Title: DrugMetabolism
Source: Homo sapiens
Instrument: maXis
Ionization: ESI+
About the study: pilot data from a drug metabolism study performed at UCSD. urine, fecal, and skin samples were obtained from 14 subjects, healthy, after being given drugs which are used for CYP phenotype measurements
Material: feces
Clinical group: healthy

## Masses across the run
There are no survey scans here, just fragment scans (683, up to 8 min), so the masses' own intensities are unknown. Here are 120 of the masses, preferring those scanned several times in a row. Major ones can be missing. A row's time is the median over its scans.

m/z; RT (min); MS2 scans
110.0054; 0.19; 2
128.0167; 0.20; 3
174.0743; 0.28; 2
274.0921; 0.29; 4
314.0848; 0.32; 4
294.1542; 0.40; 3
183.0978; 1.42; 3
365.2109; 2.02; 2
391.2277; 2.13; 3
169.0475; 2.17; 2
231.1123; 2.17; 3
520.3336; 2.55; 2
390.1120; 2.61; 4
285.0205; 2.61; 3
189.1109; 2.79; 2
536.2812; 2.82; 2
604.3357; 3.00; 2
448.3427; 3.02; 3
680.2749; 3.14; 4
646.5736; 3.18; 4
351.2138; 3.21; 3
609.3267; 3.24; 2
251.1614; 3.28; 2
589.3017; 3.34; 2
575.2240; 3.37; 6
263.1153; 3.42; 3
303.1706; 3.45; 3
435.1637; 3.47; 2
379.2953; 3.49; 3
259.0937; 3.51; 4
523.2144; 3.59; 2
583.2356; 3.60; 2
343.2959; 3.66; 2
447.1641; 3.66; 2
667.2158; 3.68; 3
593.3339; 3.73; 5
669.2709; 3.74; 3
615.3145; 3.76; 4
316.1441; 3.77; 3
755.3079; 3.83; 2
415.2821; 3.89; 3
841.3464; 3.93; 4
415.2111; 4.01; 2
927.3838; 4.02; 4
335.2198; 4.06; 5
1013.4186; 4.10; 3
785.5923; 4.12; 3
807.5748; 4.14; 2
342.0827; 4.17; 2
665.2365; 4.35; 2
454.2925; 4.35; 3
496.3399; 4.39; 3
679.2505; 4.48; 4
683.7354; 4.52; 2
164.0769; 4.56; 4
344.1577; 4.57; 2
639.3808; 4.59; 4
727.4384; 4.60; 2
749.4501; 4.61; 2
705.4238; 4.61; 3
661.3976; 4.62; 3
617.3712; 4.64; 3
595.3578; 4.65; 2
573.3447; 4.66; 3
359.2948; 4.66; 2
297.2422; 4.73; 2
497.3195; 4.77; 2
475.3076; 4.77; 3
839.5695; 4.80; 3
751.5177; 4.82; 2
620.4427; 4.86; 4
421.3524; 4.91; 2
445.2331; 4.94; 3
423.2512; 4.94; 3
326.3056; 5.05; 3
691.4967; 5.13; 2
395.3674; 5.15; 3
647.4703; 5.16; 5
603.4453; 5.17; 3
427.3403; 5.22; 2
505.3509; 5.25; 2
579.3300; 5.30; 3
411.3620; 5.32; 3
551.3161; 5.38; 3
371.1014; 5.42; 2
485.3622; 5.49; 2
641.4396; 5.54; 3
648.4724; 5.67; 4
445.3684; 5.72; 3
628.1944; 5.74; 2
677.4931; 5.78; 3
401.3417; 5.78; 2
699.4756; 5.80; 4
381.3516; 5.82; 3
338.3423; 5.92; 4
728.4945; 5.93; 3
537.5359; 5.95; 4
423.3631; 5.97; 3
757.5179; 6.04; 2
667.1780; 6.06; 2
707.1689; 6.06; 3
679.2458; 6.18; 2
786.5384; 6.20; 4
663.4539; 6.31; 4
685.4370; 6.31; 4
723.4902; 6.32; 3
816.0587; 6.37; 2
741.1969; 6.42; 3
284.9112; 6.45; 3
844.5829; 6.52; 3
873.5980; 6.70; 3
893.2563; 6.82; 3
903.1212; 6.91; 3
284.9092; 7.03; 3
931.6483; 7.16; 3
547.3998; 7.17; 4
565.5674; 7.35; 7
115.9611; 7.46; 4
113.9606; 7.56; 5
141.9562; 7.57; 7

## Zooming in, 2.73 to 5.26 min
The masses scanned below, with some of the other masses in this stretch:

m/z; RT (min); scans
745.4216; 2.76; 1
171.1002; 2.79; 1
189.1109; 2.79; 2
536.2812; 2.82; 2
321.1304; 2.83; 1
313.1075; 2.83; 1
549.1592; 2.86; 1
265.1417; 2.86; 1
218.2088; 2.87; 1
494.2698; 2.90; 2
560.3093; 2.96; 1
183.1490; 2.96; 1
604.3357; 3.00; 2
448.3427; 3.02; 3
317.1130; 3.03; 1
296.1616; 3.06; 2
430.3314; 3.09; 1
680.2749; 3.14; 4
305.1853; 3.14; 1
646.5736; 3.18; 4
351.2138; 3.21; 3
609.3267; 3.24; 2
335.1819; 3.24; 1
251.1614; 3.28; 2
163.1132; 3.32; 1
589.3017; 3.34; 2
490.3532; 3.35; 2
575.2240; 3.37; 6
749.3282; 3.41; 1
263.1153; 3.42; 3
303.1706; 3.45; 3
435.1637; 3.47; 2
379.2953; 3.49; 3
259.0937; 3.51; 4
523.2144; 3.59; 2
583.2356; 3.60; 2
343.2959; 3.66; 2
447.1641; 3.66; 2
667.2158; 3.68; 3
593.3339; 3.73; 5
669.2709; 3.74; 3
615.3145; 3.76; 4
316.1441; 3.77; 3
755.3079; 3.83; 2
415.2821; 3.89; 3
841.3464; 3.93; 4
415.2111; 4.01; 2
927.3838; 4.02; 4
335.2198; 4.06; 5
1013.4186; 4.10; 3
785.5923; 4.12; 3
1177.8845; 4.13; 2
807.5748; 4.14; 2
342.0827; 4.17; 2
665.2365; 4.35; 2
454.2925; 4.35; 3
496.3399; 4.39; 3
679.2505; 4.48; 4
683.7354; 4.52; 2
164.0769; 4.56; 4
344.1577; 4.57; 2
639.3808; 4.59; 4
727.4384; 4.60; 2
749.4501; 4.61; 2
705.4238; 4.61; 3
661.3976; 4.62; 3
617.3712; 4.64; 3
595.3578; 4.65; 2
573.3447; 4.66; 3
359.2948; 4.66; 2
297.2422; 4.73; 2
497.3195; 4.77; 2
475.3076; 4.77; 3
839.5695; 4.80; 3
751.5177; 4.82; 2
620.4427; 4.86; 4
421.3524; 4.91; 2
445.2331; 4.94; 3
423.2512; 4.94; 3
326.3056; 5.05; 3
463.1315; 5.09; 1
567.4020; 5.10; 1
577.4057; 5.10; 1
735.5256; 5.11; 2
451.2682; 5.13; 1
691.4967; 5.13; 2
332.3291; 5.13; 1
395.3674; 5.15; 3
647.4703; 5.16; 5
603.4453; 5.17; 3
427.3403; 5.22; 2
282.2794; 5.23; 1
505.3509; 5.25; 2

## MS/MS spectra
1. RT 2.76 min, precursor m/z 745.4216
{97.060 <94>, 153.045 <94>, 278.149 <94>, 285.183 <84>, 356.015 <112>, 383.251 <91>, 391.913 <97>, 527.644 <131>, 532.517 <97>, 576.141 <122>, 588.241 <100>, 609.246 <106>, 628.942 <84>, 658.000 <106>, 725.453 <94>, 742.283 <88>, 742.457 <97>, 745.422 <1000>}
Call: Ion formula C32H66NaO17+; adduct and structure open. This ion alone may not settle the call.

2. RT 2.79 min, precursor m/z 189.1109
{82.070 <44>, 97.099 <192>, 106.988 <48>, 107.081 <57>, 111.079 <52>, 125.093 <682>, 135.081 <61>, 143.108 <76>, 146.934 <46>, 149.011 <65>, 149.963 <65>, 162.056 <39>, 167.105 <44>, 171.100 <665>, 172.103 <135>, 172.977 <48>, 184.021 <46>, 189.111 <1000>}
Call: Ion formula C9H17O4+; adduct and structure open. (p = 0.97). Class: Fatty Acyls. This scan alone may not settle the call.
Peak assignments: m/z 97.099 C7H13+; m/z 111.079 C7H11O+; m/z 135.081 C9H11O+; m/z 143.108 C8H15O2+; m/z 171.100 C9H15O3+; m/z 189.111 precursor

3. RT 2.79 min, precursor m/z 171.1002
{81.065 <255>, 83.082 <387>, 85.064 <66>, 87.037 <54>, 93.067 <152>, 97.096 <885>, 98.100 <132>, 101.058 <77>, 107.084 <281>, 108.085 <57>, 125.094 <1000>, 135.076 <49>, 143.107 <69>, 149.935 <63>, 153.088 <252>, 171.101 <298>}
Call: Ion formula C9H15O3+; adduct and structure open. This scan alone may not settle the call.

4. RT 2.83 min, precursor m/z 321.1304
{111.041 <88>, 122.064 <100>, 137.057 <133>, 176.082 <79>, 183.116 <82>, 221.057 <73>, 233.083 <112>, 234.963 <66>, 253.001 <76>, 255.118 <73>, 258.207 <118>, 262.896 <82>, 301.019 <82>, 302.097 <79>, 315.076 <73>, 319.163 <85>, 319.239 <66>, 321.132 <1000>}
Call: Best ion formula, uncertain: C17H21O6+. The call may need more than this one scan.

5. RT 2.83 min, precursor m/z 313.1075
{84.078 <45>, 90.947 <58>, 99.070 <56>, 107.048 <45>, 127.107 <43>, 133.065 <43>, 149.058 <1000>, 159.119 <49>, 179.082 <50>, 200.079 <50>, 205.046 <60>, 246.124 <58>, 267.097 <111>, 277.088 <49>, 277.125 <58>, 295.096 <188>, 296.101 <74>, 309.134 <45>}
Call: Likely formula C18H16O5 ([M+H]+, ion C18H17O5+). (p = 0.81).
Peak assignments: m/z 107.048 C7H7O+; m/z 133.065 C9H9O+; m/z 149.058 C9H9O2+; m/z 277.088 C18H13O3+; m/z 295.096 C18H15O4+

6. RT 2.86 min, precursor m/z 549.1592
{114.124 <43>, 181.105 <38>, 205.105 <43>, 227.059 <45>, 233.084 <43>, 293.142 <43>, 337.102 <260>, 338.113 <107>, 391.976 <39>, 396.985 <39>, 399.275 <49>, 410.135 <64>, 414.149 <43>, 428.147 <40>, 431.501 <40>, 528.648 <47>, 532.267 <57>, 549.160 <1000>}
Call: Best ion formula, uncertain: C24H30NaO13+. This ion alone may not settle the call.

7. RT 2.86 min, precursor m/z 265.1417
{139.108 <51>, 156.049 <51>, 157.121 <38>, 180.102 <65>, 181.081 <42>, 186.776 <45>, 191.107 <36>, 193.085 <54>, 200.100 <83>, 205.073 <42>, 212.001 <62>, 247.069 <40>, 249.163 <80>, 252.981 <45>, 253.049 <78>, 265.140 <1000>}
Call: Ion formula C15H21O4+; adduct and structure open. This scan alone may not settle the call.

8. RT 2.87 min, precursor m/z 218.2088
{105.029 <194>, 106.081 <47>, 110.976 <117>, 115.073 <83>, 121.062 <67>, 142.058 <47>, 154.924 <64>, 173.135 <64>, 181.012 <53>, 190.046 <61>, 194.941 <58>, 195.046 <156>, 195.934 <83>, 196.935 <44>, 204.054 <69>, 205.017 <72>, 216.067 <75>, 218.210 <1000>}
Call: Best ion formula, uncertain: C12H28NO2+. This scan alone may not settle the call.

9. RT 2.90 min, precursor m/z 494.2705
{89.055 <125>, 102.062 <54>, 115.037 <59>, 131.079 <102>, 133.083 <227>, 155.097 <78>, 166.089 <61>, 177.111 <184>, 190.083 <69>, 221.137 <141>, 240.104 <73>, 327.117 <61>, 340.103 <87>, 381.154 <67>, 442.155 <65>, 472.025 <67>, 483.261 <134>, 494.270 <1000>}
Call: Best ion formula, uncertain: C26H40NO8+. This ion alone may not settle the call.

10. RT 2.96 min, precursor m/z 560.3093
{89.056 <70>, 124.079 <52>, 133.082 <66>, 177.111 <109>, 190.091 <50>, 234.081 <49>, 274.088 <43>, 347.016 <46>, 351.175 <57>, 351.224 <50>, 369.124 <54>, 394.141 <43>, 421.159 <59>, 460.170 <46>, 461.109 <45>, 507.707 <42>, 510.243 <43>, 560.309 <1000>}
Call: Best ion formula, uncertain: C27H46NO11+. This scan alone may not settle the call.

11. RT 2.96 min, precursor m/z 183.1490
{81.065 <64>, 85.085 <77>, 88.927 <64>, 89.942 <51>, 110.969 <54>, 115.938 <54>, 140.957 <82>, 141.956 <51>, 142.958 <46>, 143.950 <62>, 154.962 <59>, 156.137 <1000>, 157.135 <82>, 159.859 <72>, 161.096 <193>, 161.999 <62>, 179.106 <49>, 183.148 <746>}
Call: Likely formula C10H18N2O ([M+H]+, ion C10H19N2O+). This scan alone may not settle the call. (p = 0.83).
Peak assignments: m/z 156.137 C9H18NO+; m/z 183.148 precursor

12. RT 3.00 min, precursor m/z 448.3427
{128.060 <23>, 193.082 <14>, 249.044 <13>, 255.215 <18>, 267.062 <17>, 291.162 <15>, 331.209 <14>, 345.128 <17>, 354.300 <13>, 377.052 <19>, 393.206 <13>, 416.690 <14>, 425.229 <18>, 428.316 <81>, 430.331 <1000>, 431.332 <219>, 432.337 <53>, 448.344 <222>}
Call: Ion formula C27H46NO4+; adduct and structure open. This scan alone may not settle the call. (p = 0.97).
Peak assignments: m/z 430.331 C27H44NO3+; m/z 448.344 precursor

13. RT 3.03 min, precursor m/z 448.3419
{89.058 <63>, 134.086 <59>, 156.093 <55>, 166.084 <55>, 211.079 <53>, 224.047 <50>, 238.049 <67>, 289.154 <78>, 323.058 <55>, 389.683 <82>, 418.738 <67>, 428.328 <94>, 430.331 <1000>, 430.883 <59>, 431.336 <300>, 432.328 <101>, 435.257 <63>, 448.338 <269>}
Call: Best ion formula, uncertain: C27H46NO4+. (p = 0.77).
Peak assignments: m/z 166.084 C9H12NO2+; m/z 430.331 C27H44NO3+; m/z 448.338 precursor

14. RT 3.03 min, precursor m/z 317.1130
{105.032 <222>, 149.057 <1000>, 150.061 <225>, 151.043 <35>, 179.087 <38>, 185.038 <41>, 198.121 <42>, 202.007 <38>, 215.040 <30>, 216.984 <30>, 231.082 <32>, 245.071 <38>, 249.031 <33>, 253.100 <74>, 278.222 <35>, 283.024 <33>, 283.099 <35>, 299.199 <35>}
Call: Best ion formula, uncertain: C19H18NaO3+. This ion alone may not settle the call. (p = 0.76).
Peak assignments: m/z 149.057 C7H10NaO2+

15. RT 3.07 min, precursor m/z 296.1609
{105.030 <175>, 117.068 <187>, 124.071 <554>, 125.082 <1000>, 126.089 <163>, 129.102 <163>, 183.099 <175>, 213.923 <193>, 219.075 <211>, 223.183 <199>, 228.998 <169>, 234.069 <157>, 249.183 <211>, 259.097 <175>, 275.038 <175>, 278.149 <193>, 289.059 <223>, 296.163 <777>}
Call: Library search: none. Candidate ion formulas, none certain: C14H22N3O4+, score 0.55. Top candidate: [M+H]+ of C14H21N3O4. If C14H22N3O4+: fragments: 278.149 C14H20N3O3+, 219.075 C11H11N2O3+, 129.102 C6H13N2O+, 117.068 C9H9+, 105.030 C2H5N2O3+. Mass differences fit H2O to 278.149.

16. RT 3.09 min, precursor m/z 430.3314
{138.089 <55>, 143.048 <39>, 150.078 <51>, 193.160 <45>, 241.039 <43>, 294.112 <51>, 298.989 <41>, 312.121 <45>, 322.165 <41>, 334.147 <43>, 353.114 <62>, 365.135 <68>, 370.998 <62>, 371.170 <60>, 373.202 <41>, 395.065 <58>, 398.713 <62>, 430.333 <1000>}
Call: Best ion formula, uncertain: C27H44NO3+.

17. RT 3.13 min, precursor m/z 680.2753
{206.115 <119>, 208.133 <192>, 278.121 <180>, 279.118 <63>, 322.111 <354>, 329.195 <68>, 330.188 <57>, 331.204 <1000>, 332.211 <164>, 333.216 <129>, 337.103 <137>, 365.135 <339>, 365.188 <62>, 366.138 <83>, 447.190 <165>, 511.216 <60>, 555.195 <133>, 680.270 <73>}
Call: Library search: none. Candidate ion formulas, none certain: C29H46NO17+, score 0.19.

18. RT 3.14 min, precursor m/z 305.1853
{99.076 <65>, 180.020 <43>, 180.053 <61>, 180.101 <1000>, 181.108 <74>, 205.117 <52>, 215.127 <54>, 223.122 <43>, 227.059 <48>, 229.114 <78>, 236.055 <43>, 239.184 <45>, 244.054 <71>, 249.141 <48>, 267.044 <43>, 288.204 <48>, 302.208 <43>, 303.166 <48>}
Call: [M+H]+ of C17H24N2O3; best candidate, uncertain: methyl (2S)-2-(cyclohexylcarbamoylamino)-3-phenylpropanoate, COC(=O)C(Cc1ccccc1)NC(=O)NC1CCCCC1. This scan alone may not settle the call. (p = 0.60).
Ranked candidates for C17H24N2O3 [M+H]+: methyl (2S)-2-(cyclohexylcarbamoylamino)-3-phenylpropanoate, COC(=O)C(Cc1ccccc1)NC(=O)NC1CCCCC1 (60%); not listed (40%)
Peak assignments: m/z 180.101 C10H14NO2+; m/z 223.122 C15H15N2+

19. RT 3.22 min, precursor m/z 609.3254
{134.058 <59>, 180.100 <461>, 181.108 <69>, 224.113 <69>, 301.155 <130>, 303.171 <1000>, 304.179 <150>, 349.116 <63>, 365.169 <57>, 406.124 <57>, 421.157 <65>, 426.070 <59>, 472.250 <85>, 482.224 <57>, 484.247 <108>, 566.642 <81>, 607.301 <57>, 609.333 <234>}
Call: Likely formula C33H44N4O7 ([M+H]+, ion C33H45N4O7+). (p = 0.77). Class: Tetrapyrroles and derivatives. This scan alone may not settle the call.
Ranked candidates for C33H44N4O7 [M+H]+: CCC1=C(C)C(Cc2[nH]c(Cc3[nH]c(CC4NC(=O)C(C)=C4CCO)c(C)c3CCC(=O)O)c(CCC(=O)O)c2C)NC1=O (22%); CC=C1C(=O)NC(Cc2[nH]c(Cc3[nH]c(=CC4NC(=O)C(C)C4CC)c(=CO)c3CCC(=O)O)c(CCC(=O)O)c2C)C1C (3%); CCC1C(=O)NC(Cc2[nH]c(Cc3[nH]c(C=C4NC(=O)C(C)C4CC)c(C)c3CCC(=O)O)c(CCC(=O)O)c2C)C1=CO (3%); not listed (72%)
Peak assignments: m/z 134.058 C8H8NO+; m/z 180.100 C10H14NO2+; m/z 224.113 C8H18NO6+; m/z 304.179 C20H22N3+; m/z 406.124 C23H20NO6+; m/z 472.250 C30H34NO4+; m/z 482.224 C26H32N3O6+

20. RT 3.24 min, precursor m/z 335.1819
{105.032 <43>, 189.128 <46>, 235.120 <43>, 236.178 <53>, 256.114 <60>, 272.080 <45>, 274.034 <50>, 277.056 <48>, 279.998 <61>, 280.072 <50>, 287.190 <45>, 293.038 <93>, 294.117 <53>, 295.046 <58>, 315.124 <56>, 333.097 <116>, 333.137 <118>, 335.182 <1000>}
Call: Best ion formula, uncertain: C17H28NaO5+. This ion alone may not settle the call.

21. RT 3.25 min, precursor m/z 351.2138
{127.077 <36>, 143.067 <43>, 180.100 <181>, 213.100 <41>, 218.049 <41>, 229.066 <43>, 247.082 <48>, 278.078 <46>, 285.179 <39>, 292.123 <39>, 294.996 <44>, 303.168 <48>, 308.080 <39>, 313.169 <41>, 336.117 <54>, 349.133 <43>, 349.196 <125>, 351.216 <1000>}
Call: Best ion formula, uncertain: C18H32NaO5+. This scan alone may not settle the call.

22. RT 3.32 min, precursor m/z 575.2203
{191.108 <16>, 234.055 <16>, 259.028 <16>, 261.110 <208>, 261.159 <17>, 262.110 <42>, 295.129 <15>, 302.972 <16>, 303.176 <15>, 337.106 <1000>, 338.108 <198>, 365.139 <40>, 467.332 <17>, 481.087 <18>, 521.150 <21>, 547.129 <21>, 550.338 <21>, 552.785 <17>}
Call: Best ion formula, uncertain: C31H36NaO9+. (p = 0.60).
Peak assignments: m/z 365.139 C22H21O5+

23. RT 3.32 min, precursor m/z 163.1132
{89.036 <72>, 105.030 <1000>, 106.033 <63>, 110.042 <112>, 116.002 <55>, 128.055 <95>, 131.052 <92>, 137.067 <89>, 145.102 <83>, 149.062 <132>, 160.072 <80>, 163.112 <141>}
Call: Best ion formula, uncertain: C11H15O+. This scan alone may not settle the call.

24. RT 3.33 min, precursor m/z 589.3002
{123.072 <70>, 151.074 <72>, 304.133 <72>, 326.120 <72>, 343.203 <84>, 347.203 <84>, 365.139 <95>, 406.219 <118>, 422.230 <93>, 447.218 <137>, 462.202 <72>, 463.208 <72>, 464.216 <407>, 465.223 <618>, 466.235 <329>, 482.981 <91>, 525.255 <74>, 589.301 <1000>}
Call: Best ion formula, uncertain: C33H41N4O6+. This scan alone may not settle the call. (p = 0.72).
Ranked candidates for C33H40N4O6 [M+H]+: C=CC1=C(C)C(CC2=NC(=Cc3[nH]c(CC4NC(=O)C(C)=C4CC)c(C)c3CCC(=O)O)C(CCC(=O)O)=C2C)NC1=O (25%); CCC1=C(C)C(C=c2[nH]c(=Cc3[nH]c(CC4NC(=O)C(C)=C4CC)c(C)c3CCC(=O)O)c(CCC(=O)O)c2C)=NC1=O (3%); not listed (72%)
Peak assignments: m/z 151.074 C9H11O2+; m/z 304.133 C20H18NO2+; m/z 406.219 C22H32NO6+; m/z 463.208 C28H31O6+; m/z 465.223 C28H33O6+; m/z 589.301 precursor

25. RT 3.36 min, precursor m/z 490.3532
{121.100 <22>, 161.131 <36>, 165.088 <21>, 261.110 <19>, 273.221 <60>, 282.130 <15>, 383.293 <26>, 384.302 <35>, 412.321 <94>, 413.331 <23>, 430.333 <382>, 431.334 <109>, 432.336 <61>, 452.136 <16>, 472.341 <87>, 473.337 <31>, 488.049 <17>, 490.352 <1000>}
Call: Likely formula C29H47NO5 ([M+H]+, ion C29H48NO5+). (p = 0.87). Class: Steroids and steroid derivatives.
Ranked candidates for C29H47NO5 [M+H]+: CC(=O)OC1CC(CO)CNC12OC1CC3C4CCC5CC(O)CCC5(C)C4CCC3(C)C1C2C (in silico) (15%); CC(=O)OC1CCC2(C)C(CCC3C2CCC2(C)C3CC3OC4(NCC(CO)CC4O)C(C)C32)C1 (in silico) (3%); not listed (82%)
Peak assignments: m/z 121.100 C9H13+; m/z 161.131 C12H17+; m/z 261.110 C15H17O4+; m/z 273.221 C19H29O+; m/z 282.130 C14H20NO5+; m/z 383.293 C26H39O2+; m/z 412.321 C27H42NO2+; m/z 430.333 C27H44NO3+; m/z 472.341 C29H46NO4+; m/z 490.352 precursor

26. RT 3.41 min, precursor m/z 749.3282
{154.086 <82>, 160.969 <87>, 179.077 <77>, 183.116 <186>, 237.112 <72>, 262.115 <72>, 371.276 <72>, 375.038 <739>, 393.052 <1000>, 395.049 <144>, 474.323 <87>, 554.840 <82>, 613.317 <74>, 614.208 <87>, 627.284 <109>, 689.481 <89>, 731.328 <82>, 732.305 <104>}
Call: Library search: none. Candidate ion formulas, none certain: C40H49N2O12+, score 0.22. Mass differences fit NH3 to 732.305.

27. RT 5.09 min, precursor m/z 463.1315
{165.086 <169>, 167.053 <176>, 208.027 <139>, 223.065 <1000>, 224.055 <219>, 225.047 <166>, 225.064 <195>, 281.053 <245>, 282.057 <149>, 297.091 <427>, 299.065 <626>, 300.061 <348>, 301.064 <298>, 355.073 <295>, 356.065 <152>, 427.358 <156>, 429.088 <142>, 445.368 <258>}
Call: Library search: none. Candidate ion formulas, none certain: C16H23N4O12+, score 0.09.

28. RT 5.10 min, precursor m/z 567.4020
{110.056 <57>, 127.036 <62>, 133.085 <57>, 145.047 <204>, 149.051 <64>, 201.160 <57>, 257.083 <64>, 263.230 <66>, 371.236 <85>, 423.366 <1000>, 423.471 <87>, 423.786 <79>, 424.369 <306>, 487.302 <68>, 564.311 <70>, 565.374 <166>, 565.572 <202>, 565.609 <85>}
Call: Best ion formula, uncertain: C36H55O5+. This scan alone may not settle the call.

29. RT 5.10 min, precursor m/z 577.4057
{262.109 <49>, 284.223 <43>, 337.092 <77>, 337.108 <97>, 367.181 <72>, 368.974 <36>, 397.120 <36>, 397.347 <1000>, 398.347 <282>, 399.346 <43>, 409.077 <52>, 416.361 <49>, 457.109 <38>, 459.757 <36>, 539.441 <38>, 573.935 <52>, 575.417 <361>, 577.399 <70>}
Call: Best ion formula, uncertain: C34H57O7+. This scan alone may not settle the call. (p = 0.78).
Ranked candidates for C34H56O7 [M+H]+: CC1CCC2(CC3CC4C5CCC6CC(OC7OC(CO)C(O)C(O)C7O)CCC6(C)C5CCC4(C)C3C2C)OC1 (16%); CC(C)C(C)CCC(C)C1CCC2C3CC=C4CC(OC5OC(CO)C(O)C(O)C5O)CCC4(C)C3C(=O)CC12C (10%); not listed (74%)
Peak assignments: m/z 397.347 C28H45O+; m/z 399.346 C24H47O4+

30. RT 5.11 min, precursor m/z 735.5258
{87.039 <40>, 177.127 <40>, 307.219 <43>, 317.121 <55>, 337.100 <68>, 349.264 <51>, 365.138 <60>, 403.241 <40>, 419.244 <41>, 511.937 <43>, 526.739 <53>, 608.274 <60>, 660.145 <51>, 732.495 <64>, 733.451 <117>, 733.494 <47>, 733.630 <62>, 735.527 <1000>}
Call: Best ion formula, uncertain: C37H76NaO12+. This ion alone may not settle the call.

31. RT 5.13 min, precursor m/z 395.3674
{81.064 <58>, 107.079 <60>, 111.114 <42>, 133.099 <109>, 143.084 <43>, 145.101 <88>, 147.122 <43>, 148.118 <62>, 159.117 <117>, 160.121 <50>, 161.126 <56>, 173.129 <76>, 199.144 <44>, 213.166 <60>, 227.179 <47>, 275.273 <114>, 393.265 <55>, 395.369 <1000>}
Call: Best ion formula, uncertain: C29H47+. This scan alone may not settle the call.

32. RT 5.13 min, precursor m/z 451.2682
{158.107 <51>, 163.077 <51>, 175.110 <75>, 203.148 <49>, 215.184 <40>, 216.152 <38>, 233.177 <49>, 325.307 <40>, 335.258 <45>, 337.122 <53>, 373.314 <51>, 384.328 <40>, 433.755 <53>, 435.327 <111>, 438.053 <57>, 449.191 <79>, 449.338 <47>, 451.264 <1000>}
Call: Best ion formula, uncertain: C23H40NaO7+. This ion alone may not settle the call.

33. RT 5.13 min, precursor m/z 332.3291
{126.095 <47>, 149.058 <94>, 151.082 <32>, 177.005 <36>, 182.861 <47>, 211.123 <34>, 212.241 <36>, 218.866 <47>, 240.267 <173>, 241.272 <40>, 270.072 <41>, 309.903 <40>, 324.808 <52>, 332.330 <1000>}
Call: Tentatively Benzyl-dimethyl-tetradecylammonium, CCCCCCCCCCCCCC[N+](C)(C)Cc1ccccc1 or a related isomer (C23H42N, [M]+).

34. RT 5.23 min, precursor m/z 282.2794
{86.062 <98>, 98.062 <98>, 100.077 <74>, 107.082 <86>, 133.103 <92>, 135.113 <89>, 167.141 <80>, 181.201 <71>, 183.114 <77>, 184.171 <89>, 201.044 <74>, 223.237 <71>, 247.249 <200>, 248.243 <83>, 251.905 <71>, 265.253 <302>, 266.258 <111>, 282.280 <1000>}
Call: Best ion formula, uncertain: C18H36NO+.

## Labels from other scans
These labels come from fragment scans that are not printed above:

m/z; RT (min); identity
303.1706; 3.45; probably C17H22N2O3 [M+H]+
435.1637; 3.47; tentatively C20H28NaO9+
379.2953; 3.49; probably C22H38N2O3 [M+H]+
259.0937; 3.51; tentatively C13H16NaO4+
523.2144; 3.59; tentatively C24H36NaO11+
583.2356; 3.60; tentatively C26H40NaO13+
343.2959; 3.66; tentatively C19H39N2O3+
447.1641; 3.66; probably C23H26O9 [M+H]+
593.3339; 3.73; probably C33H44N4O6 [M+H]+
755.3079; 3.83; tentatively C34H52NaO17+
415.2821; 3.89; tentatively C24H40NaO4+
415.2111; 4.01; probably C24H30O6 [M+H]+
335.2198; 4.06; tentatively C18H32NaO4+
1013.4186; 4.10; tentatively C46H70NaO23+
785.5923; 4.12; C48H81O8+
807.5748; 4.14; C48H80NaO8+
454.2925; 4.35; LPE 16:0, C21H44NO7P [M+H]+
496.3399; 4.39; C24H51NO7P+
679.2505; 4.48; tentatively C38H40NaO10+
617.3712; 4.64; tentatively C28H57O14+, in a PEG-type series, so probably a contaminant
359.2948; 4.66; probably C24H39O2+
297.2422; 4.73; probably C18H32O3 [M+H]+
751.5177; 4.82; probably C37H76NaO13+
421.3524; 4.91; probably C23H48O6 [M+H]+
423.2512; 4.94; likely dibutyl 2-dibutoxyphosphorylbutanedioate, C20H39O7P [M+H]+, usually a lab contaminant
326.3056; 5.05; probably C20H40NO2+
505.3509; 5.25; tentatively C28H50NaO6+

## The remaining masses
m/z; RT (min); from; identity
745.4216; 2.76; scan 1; probably C32H66NaO17+
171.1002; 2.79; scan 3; probably C9H15O3+
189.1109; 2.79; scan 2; probably C9H17O4+
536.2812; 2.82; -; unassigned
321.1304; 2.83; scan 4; tentatively C17H21O6+
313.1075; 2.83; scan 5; probably C18H16O5 [M+H]+
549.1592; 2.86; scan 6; tentatively C24H30NaO13+
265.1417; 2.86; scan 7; probably C15H21O4+
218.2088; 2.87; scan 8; tentatively C12H28NO2+
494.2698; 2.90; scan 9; tentatively C26H40NO8+
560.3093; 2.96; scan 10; tentatively C27H46NO11+
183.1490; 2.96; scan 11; probably C10H18N2O [M+H]+
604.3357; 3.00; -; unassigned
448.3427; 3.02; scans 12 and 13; probably C27H46NO4+
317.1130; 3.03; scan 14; tentatively C19H18NaO3+
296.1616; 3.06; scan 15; unassigned
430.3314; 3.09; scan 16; tentatively C27H44NO3+
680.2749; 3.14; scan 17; unassigned
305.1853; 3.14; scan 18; tentatively methyl (2S)-2-(cyclohexylcarbamoylamino)-3-phenylpropanoate, C17H24N2O3 [M+H]+
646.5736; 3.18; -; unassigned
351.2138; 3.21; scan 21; tentatively C18H32NaO5+
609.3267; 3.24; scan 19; probably C33H44N4O7 [M+H]+
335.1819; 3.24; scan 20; tentatively C17H28NaO5+
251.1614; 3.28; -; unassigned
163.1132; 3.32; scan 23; tentatively C11H15O+
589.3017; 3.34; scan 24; tentatively C33H41N4O6+
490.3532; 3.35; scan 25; probably C29H47NO5 [M+H]+
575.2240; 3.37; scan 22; tentatively C31H36NaO9+
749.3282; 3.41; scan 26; unassigned
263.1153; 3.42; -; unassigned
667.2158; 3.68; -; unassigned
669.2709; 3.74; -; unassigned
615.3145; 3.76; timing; probably [M+Na]+ of the molecule that gives 593.3339 (C33H44N4O6)
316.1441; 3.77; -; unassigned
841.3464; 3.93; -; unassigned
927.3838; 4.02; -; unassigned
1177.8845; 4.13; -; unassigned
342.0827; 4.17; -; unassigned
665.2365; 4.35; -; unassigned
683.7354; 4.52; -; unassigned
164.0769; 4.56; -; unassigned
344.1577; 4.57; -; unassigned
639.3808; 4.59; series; likely an ethoxylated polymer, in a series with steps of C2H4O
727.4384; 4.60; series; likely an ethoxylated polymer, in a series with steps of C2H4O
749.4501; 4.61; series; likely an ethoxylated polymer, in a series with steps of C2H4O
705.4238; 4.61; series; likely an ethoxylated polymer, in a series with steps of C2H4O
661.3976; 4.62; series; likely an ethoxylated polymer, in a series with steps of C2H4O
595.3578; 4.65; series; likely an ethoxylated polymer, in a series with steps of C2H4O
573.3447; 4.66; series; likely an ethoxylated polymer, in a series with steps of C2H4O
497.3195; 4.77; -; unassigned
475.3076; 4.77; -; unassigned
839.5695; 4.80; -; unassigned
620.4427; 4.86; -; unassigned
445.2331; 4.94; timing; probably [M+Na]+ of the molecule that gives 423.2512 (likely dibutyl 2-dibutoxyphosphorylbutanedioate), usually a lab contaminant
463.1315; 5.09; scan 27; unassigned
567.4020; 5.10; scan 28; tentatively C36H55O5+
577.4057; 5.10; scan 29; tentatively C34H57O7+
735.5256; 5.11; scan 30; tentatively C37H76NaO12+
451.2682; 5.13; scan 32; tentatively C23H40NaO7+
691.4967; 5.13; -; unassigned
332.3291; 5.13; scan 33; tentatively Benzyl-dimethyl-tetradecylammonium or an isomer, C23H42N [M]+, usually a lab contaminant
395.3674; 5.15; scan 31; tentatively C29H47+
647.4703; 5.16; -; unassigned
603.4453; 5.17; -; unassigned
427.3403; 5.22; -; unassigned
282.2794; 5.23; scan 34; tentatively C18H36NO+

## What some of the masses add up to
- At 3.73 min, 2 masses probably come from one molecule, C33H44N4O6: 593.3339 [M+H]+ and 615.3145 [M+Na]+.
- At 4.94 min, 2 masses probably come from one molecule, likely dibutyl 2-dibutoxyphosphorylbutanedioate (C20H39O7P), usually a lab contaminant: 423.2512 [M+H]+ and 445.2331 [M+Na]+.